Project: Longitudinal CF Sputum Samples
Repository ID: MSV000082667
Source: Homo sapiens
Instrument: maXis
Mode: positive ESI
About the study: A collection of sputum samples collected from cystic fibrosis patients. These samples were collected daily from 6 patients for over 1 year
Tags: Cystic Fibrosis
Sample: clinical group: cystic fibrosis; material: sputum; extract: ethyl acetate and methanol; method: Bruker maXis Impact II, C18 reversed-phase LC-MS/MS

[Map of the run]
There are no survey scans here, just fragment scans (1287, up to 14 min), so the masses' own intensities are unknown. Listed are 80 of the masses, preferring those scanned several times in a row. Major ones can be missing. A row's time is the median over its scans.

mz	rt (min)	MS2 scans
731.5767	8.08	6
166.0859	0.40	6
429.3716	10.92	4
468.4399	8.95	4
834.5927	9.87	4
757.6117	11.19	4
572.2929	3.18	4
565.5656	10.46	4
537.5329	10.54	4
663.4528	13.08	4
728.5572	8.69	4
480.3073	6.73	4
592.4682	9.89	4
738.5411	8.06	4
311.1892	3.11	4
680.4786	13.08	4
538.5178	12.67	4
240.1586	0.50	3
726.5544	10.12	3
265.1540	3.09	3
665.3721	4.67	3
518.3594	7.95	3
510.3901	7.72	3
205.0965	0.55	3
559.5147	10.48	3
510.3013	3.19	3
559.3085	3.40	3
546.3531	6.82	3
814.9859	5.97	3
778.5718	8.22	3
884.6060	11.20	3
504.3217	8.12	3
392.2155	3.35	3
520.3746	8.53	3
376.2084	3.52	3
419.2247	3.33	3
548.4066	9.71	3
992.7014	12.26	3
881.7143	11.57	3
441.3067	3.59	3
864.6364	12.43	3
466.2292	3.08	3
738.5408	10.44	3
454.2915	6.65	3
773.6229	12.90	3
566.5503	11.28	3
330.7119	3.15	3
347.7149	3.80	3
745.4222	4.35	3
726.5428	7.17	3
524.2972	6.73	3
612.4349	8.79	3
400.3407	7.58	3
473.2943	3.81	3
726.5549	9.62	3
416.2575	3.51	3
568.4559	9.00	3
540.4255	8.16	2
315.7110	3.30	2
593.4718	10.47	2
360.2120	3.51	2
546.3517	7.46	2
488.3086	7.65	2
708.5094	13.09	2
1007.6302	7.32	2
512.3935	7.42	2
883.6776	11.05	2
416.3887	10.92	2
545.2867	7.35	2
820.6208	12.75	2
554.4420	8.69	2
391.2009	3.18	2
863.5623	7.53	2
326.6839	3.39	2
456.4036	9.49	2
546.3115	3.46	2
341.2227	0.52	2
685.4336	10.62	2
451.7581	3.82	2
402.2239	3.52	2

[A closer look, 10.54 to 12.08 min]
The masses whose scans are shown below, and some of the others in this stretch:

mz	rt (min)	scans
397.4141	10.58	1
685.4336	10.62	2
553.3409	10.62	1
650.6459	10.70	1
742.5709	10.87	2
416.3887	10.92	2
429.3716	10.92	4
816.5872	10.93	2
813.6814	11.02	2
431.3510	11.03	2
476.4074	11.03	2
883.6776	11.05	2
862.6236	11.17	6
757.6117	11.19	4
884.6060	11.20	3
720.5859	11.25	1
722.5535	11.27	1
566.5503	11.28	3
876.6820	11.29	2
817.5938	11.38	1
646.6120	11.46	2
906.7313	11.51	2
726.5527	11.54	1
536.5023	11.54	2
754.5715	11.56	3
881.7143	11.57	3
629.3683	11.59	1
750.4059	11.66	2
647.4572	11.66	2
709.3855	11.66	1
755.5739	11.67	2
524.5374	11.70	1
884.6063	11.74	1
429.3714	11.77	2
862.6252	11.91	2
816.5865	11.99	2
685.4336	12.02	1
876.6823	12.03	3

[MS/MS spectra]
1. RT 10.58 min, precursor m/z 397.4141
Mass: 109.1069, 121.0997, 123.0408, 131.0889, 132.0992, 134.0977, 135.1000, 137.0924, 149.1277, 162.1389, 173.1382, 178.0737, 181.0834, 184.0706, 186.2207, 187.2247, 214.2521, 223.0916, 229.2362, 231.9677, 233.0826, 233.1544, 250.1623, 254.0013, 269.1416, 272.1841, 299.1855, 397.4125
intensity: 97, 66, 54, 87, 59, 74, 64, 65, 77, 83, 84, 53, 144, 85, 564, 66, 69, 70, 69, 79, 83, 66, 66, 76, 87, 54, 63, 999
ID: Tentative composition C25H53N2O+.

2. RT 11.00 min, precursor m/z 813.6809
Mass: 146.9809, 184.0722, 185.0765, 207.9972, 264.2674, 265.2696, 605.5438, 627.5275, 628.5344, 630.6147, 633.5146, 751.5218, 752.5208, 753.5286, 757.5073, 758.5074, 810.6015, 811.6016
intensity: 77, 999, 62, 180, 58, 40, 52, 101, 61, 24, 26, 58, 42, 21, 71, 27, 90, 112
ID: C47H94N2O6P+; most likely C47H93N2O6P as [M+H]+. No structure assigned. (p = 0.89). Class: Sphingolipids.
Peak assignments:
264.2674 C18H34N+

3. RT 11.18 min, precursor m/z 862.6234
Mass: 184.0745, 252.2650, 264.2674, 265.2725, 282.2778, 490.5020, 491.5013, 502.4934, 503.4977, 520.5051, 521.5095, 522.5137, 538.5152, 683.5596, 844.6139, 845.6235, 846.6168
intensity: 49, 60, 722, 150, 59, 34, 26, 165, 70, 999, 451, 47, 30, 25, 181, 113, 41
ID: A weak lead: Hex2Cer 34:1;O2, C46H87NO13, [M+H]+.

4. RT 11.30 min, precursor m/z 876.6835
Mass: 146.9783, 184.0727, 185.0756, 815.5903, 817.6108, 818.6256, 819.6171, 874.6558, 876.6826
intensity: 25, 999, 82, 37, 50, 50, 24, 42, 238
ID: C52H95NO7P+; most likely C52H94NO7P as [M+H]+. No structure assigned. A better scan would help confirm this. (p = 0.88).
Peak assignments:
817.6108 C49H86O7P+ (C3H9N lost)
876.6826 precursor

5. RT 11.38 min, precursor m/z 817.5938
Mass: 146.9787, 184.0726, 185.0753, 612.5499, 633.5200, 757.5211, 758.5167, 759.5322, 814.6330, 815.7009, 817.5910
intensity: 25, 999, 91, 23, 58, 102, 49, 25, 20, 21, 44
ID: A weak lead: PC O-40:8, C48H82NO7P, [M+H]+. What was isolated is the M+1 isotope of that ion. (p = 0.53)

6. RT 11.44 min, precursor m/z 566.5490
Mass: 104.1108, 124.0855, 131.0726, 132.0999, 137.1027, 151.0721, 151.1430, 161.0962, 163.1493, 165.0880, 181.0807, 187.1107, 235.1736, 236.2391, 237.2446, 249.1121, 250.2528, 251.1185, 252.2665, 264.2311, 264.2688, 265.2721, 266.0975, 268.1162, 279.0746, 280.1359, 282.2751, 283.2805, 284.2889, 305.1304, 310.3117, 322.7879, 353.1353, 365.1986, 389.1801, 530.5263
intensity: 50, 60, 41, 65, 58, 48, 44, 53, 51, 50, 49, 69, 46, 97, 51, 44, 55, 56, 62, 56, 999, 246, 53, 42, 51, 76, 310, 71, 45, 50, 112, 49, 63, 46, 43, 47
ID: Likely the lipid Cer 36:1;O2 (C36H71NO3, [M+H]+). (p = 0.74).
Peak assignments:
161.0962 C11H13O+
250.2528 C17H32N+
264.2311 C17H30NO+
264.2688 C18H34N+

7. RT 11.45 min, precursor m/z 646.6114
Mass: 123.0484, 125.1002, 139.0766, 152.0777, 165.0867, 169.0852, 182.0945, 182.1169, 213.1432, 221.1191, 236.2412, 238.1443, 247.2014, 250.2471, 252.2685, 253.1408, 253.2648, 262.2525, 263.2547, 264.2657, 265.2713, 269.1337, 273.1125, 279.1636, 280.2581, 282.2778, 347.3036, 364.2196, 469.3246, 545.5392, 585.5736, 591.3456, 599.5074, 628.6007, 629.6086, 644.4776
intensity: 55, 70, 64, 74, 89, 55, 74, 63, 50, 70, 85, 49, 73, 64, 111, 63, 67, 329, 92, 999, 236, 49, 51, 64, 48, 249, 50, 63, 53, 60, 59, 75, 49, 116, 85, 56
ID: Ion formula C42H80NO3+; adduct and structure open. Much of the strong signal is not assigned to this ion.

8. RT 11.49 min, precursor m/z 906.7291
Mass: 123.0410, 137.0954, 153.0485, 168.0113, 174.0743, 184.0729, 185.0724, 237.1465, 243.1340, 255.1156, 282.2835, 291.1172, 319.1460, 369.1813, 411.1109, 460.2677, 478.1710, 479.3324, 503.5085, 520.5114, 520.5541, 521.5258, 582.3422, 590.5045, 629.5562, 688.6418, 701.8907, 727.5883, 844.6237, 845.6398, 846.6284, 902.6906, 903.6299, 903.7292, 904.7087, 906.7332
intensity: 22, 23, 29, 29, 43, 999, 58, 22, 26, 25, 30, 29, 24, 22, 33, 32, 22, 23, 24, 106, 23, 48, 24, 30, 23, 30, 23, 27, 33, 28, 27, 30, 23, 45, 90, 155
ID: A weak lead: PC O-46:5, C54H100NO7P, [M+H]+. (p = 0.58)

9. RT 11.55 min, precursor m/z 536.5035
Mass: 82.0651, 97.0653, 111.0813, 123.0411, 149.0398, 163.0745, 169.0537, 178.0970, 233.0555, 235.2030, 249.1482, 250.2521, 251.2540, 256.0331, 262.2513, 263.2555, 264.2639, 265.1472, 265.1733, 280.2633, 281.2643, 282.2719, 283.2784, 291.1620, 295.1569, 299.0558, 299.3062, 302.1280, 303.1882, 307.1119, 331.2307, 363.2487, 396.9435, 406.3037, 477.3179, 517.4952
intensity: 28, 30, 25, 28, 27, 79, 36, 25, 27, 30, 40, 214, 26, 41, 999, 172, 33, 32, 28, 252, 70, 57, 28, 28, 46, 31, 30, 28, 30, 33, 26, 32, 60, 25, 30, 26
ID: A weak lead: Cer 34:2;O2, C34H65NO3, [M+H]+. (p = 0.52).
Peak assignments:
163.0745 C10H11O2+
250.2521 C17H32N+
262.2513 C18H32N+
280.2633 C18H34NO+

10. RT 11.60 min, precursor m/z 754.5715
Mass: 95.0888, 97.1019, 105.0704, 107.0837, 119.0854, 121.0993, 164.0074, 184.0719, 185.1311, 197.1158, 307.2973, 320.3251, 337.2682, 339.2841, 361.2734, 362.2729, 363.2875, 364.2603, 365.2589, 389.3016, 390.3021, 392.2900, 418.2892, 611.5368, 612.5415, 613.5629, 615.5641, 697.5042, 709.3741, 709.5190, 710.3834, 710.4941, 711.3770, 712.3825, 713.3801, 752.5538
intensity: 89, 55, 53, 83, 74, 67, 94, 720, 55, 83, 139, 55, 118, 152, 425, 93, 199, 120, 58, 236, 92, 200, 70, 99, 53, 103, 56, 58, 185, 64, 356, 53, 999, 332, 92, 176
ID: Tentative composition C43H81NO7P+. A better scan would help confirm this.

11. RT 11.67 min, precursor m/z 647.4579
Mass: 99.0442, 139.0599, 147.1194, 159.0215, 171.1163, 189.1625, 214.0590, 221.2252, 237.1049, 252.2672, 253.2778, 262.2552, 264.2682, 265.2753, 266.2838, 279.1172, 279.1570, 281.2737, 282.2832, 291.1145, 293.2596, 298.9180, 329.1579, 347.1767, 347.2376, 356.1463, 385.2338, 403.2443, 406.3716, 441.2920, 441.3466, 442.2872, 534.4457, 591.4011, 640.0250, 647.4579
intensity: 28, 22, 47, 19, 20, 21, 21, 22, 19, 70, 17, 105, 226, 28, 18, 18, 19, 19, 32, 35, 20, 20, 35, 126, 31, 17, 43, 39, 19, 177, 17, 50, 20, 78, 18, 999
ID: Ion formula C42H64O3P+; adduct and structure open. A better scan would help confirm this.

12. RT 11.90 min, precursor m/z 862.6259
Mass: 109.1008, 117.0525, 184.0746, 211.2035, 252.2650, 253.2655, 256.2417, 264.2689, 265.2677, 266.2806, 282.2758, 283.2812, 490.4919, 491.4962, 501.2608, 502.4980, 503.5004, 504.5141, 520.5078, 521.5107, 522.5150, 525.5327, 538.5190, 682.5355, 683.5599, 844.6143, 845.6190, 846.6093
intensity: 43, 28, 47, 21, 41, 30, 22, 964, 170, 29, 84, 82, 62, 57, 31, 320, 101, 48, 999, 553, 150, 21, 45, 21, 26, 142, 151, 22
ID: A weak lead: Hex2Cer 34:1;O2, C46H87NO13, [M+H]+. (p = 0.62).
Peak assignments:
109.1008 C8H13+
264.2689 C18H34N+
502.4980 C34H64NO+
504.5141 C34H66NO+
520.5078 C34H66NO2+
538.5190 C34H68NO3+
844.6143 C46H86NO12+ (H2O lost)
845.6190 C46H87NO12+•

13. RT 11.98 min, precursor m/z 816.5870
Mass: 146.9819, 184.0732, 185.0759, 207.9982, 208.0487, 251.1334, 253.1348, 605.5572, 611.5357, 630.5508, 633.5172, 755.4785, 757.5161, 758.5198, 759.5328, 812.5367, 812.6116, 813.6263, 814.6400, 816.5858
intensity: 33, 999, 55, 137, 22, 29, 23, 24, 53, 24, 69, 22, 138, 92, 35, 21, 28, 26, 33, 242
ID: Tentative composition C48H83NO7P+. (p = 0.58).
Peak assignments:
757.5161 C45H74O7P+ (C3H9N lost)
816.5858 precursor

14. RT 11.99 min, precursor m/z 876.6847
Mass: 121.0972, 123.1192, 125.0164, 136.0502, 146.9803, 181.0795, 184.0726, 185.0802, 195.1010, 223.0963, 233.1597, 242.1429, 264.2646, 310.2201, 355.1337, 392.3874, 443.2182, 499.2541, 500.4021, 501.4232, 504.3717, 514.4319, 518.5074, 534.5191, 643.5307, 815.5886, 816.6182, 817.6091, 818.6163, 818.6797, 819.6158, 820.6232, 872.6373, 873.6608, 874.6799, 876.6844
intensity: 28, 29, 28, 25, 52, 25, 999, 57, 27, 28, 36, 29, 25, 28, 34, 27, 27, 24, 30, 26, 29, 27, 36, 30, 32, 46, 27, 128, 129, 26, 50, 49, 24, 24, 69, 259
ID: A weak lead: PC O-44:6, C52H94NO7P, [M+H]+. A better scan would help confirm this. (p = 0.66).
Peak assignments:
185.0802 C9H13O4+
817.6091 C49H86O7P+ (C3H9N lost)
818.6163 C49H87O7P+•
876.6844 precursor

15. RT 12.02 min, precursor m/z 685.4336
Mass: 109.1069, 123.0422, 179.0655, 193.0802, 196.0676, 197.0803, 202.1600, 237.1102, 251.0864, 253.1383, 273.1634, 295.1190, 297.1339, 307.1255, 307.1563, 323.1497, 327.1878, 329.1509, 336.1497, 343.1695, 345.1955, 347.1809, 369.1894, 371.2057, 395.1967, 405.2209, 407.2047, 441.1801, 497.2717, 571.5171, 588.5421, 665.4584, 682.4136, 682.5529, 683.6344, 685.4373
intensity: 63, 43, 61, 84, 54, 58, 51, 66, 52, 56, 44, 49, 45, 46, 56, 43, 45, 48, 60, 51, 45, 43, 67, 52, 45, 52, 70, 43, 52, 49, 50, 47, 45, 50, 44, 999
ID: Tentative composition C42H63NaO4P+. This ion alone may not settle the call.

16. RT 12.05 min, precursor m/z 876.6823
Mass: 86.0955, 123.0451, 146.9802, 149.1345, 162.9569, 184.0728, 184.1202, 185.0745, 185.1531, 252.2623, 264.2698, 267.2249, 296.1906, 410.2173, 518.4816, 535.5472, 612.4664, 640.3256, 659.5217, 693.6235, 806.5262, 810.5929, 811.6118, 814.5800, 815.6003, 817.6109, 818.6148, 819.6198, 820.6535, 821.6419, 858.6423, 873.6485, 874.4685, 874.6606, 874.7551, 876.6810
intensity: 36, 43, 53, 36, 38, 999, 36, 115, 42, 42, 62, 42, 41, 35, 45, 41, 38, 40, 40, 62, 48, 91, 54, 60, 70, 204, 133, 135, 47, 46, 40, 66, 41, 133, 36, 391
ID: A weak lead: PC O-44:6, C52H94NO7P, [M+H]+. (p = 0.58).
Peak assignments:
185.1531 C11H21O2+
817.6109 C49H86O7P+ (C3H9N lost)
818.6148 C49H87O7P+•
820.6535 C49H91NO6P+ (C3H4O lost)
876.6810 precursor

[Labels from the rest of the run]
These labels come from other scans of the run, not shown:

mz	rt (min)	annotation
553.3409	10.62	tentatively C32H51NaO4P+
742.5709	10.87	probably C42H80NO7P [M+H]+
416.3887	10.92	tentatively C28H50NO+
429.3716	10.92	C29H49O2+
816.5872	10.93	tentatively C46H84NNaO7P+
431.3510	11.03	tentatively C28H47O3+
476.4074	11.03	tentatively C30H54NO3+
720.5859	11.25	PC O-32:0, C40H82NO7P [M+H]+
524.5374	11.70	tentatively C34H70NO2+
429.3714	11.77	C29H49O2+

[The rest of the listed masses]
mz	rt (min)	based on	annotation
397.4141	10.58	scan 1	tentatively C25H53N2O+
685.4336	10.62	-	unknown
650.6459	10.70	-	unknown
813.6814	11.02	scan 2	probably C47H93N2O6P [M+H]+
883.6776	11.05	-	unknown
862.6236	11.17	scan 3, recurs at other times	tentatively Hex2Cer 34:1;O2, C46H87NO13 [M+H]+ (perhaps background, or a peak's tail)
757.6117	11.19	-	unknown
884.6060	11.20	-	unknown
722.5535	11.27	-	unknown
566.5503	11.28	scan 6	likely Cer 36:1;O2, C36H71NO3 [M+H]+
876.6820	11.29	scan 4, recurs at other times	probably C52H94NO7P [M+H]+ (perhaps background, or a peak's tail)
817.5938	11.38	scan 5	perhaps an isotope peak of C48H83NO7P+
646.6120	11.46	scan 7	probably C42H80NO3+ (the spectrum may be mixed)
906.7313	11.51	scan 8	tentatively PC O-46:5, C54H100NO7P [M+H]+
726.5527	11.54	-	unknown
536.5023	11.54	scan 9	tentatively Cer 34:2;O2, C34H65NO3 [M+H]+
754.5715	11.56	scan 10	tentatively C43H81NO7P+
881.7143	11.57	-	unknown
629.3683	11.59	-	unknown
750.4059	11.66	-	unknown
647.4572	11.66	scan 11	probably C42H64O3P+
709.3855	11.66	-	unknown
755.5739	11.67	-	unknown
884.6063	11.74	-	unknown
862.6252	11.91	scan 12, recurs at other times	tentatively Hex2Cer 34:1;O2, C46H87NO13 [M+H]+ (perhaps background, or a peak's tail)
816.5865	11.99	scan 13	tentatively C48H83NO7P+
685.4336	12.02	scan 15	tentatively C42H63NaO4P+
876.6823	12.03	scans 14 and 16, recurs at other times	tentatively PC O-44:6, C52H94NO7P [M+H]+ (perhaps background, or a peak's tail)